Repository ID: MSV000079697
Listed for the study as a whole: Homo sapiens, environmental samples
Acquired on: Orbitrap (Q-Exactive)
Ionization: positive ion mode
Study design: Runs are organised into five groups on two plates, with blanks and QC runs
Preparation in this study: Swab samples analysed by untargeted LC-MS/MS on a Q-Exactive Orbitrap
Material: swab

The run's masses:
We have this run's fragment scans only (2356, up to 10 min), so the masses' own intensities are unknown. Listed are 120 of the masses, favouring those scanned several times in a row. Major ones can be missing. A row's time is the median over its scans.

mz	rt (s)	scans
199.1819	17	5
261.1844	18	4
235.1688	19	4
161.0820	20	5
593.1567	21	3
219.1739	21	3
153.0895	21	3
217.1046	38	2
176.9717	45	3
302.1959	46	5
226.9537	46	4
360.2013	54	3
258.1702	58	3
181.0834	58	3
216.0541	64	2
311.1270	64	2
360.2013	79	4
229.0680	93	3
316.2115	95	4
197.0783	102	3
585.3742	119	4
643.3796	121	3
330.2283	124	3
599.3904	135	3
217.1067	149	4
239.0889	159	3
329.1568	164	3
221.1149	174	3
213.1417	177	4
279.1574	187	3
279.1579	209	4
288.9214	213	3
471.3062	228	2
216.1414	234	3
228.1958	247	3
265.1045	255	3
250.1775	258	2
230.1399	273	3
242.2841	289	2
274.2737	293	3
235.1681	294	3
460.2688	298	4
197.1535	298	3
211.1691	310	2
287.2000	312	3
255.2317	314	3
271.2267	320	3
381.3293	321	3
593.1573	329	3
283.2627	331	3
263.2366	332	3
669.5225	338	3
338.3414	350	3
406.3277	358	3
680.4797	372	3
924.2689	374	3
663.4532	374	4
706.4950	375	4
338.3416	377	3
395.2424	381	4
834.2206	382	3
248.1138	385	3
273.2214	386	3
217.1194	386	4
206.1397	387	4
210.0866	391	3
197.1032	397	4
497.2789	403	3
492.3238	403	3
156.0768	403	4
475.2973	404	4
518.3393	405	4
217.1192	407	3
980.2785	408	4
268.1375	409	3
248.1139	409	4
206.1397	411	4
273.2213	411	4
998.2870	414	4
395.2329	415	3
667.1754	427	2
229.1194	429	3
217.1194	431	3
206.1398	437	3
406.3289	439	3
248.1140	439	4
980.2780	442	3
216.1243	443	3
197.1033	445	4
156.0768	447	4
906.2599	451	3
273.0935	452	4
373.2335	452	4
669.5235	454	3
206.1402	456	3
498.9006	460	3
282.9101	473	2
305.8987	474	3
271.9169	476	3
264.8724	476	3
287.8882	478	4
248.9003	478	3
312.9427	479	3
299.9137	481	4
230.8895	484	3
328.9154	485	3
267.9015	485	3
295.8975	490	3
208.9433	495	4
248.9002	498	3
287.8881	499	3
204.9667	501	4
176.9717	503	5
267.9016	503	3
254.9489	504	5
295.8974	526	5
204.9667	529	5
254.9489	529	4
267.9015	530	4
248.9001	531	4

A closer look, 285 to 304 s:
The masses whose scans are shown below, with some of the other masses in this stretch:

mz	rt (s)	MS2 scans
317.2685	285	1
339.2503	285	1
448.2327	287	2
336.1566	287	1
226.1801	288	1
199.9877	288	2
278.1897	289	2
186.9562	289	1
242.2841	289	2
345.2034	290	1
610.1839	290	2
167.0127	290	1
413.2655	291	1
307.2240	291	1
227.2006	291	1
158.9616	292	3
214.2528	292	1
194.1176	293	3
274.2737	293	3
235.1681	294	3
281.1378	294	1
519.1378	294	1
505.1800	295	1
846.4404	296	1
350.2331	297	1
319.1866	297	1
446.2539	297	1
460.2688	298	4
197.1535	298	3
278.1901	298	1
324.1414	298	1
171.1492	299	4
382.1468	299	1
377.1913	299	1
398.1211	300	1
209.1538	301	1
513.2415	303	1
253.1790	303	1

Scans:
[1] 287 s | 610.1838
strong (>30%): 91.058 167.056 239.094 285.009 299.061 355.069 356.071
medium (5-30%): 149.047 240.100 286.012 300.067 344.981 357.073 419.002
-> Reads as siloxane background ion.

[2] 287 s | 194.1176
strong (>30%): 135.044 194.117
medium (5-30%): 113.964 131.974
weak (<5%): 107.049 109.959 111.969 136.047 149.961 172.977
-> Best ion formula, uncertain: C11H16NO2+.

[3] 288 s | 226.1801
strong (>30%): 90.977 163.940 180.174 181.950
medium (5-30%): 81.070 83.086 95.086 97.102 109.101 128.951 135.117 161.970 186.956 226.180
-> Composition C13H24NO2+; not identified further. This scan alone may not settle the call. Some main peaks are unassigned, so the spectrum may be mixed.

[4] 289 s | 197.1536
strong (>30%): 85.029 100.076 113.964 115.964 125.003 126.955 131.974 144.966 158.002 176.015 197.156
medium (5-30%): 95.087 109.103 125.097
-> Low-mass fragments fit 85.029 C4H5O2+. No confident formula. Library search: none.

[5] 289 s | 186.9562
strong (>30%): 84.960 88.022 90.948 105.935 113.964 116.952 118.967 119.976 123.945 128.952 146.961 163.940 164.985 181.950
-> Reads as inorganic or metal-containing ion.

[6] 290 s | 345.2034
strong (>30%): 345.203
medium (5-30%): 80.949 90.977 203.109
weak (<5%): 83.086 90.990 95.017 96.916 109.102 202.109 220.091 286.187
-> Best ion formula, uncertain: C19H30NaO4+. Another ion of the same compound would help confirm this.

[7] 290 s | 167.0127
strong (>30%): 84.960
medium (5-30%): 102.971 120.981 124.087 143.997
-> Reads as inorganic or metal-containing ion.

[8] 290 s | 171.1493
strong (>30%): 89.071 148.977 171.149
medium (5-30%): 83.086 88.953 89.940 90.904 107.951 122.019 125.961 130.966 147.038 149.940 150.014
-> Composition C9H19N2O+; not identified further. This scan alone may not settle the call. Some main peaks are unassigned, so the spectrum may be mixed.

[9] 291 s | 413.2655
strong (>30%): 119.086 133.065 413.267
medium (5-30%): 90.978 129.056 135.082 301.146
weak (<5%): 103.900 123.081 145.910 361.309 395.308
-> Likely formula C24H38O4 ([M+Na]+, ion C24H38NaO4+). This scan alone may not settle the call.
Assigned peaks:
119.086 C9H11+
129.056 C6H9O3+
133.065 C9H9O+
413.267 C24H38NaO4+ precursor

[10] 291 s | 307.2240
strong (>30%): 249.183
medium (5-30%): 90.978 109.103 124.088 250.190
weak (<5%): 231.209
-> No confident formula. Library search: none.

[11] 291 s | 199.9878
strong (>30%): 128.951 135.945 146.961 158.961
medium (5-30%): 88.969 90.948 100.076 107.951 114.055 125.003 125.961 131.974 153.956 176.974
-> Reads as inorganic or metal-containing ion.

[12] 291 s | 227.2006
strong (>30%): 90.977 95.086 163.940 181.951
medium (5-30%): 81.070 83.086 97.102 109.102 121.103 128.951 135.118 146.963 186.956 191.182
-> Likely formula C14H26O2 ([M+H]+, ion C14H27O2+). Some main peaks are unassigned, so the spectrum may be mixed.

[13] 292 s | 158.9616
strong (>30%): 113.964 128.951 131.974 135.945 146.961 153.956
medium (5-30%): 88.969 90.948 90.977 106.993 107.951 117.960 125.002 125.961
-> Reads as salt cluster ion.

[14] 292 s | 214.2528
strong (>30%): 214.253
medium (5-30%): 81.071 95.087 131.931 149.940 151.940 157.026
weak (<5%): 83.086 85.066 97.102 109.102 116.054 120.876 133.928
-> Best ion formula, uncertain: C14H32N+. This scan alone may not settle the call.

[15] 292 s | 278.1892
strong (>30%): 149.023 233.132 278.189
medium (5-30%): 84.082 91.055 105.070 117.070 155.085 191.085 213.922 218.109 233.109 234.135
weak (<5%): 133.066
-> Composition C20H24N+; not identified further.

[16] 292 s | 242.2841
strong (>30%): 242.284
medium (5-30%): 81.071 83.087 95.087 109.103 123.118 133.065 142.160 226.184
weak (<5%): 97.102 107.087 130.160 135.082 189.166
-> Best ion formula, uncertain: C16H36N+. This scan alone may not settle the call.

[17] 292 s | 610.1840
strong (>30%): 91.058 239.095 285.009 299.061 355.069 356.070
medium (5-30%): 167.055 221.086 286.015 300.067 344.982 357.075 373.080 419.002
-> Reads as siloxane background ion.

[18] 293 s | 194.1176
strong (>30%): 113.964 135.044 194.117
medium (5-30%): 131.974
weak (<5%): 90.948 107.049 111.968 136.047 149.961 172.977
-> Best ion formula, uncertain: C11H16NO2+.

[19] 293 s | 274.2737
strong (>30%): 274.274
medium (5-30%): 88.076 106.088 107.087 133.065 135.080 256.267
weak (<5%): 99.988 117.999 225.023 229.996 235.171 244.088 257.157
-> Best ion formula, uncertain: C16H36NO2+. This scan alone may not settle the call.

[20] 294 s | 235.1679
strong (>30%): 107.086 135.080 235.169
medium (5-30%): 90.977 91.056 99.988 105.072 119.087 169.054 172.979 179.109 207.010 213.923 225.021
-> Best ion formula, uncertain: C15H23O2+. This scan alone may not settle the call.
Assigned peaks:
107.086 C8H11+
135.080 C9H11O+
235.169 C15H23O2+ precursor

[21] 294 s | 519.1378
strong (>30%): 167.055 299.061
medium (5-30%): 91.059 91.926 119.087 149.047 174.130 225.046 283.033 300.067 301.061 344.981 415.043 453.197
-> Reads as siloxane background ion.

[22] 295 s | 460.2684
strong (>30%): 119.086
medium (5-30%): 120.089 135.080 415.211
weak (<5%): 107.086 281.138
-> Best ion formula, uncertain: C26H38NO6+. This scan alone may not settle the call.
Assigned peaks:
107.086 C8H11+
119.086 C9H11+
135.080 C9H11O+
415.211 C24H31O6+

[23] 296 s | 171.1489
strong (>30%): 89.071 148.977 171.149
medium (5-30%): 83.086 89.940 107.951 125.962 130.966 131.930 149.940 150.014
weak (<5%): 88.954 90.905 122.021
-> Composition C9H19N2O+; not identified further. This scan alone may not settle the call.

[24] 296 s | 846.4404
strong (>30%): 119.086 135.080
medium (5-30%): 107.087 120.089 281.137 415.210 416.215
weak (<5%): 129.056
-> Likely formula C24H30O6 ([2M+NH4]+, ion C48H64NO12+). Another ion of the same compound would help confirm this.
Assigned peaks:
119.086 C9H11+
135.080 C9H11O+

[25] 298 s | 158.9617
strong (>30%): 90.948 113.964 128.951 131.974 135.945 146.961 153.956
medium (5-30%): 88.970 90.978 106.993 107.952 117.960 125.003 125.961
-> Reads as salt cluster ion.

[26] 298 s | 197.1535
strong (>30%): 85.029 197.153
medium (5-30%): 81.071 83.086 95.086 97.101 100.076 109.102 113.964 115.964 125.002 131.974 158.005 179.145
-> Composition C12H21O2+; not identified further.

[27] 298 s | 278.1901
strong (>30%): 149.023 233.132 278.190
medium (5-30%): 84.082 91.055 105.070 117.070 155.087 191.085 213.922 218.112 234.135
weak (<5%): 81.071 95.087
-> Composition C20H24N+; not identified further. Class: Dibenzocycloheptenes.
Assigned peaks:
81.071 C6H9+
91.055 C7H7+
105.070 C8H9+
117.070 C9H9+
191.085 C15H11+
233.132 C18H17+
278.190 C20H24N+ precursor

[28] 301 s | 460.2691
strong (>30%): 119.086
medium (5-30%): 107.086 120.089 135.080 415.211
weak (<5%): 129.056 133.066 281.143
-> Best ion formula, uncertain: C26H38NO6+. This scan alone may not settle the call.
Assigned peaks:
107.086 C8H11+
119.086 C9H11+
135.080 C9H11O+

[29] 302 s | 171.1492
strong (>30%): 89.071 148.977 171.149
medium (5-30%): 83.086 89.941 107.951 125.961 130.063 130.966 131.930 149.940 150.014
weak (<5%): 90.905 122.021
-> Composition C9H19N2O+; not identified further. This scan alone may not settle the call.

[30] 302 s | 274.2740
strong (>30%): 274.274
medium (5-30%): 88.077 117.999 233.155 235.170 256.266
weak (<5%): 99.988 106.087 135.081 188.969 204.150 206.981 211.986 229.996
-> Best ion formula, uncertain: C16H36NO2+.

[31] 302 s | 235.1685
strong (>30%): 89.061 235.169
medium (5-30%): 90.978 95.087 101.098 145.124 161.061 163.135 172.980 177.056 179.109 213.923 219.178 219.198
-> Best ion formula, uncertain: C15H23O2+. This scan alone may not settle the call.

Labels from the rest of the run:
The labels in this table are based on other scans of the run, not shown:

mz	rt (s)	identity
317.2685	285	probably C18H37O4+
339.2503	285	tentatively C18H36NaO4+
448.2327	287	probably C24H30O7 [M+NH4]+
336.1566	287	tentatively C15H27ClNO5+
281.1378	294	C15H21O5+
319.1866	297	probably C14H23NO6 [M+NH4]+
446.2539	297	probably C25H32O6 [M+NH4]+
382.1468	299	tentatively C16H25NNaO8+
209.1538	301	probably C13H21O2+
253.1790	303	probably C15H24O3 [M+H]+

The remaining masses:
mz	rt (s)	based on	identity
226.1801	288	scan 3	probably C13H24NO2+ (the spectrum may be mixed)
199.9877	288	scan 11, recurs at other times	probably an inorganic or metal-containing ion (perhaps background, or a peak's tail)
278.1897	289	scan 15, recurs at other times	probably C20H24N+ (perhaps background, or a peak's tail)
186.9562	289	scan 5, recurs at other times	probably an inorganic or metal-containing ion (perhaps background, or a peak's tail)
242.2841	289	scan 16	tentatively C16H36N+
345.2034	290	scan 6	tentatively C19H30NaO4+
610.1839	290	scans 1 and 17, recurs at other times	probably a siloxane background ion (perhaps background, or a peak's tail)
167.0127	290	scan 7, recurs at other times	probably an inorganic or metal-containing ion (perhaps background, or a peak's tail)
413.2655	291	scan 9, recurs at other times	probably C24H38O4 [M+Na]+ (perhaps background, or a peak's tail)
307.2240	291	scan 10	unassigned
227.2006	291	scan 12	probably C14H26O2 [M+H]+ (the spectrum may be mixed)
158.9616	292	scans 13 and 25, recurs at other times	probably a salt cluster ion (perhaps background, or a peak's tail)
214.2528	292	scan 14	tentatively C14H32N+
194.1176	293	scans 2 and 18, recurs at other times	tentatively C11H16NO2+ (perhaps background, or a peak's tail)
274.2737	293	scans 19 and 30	tentatively C16H36NO2+
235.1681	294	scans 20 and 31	tentatively C15H23O2+
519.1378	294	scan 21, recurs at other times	probably a siloxane background ion (perhaps background, or a peak's tail)
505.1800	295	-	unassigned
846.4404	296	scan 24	probably C24H30O6 [2M+NH4]+
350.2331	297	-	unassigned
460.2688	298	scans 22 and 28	tentatively C26H38NO6+
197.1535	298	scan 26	probably C12H21O2+
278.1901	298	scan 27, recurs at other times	C20H24N+ (perhaps background, or a peak's tail)
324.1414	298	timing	probably [M+Na]+ of the molecule that gives 319.1866 (C14H23NO6)
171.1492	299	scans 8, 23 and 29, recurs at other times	probably C9H19N2O+ (the spectrum may be mixed) (perhaps background, or a peak's tail)
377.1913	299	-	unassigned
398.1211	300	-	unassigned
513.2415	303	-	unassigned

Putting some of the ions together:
- At 297 s, 2 masses probably come from one molecule, C14H23NO6: 319.1866 [M+NH4]+ and 324.1414 [M+Na]+.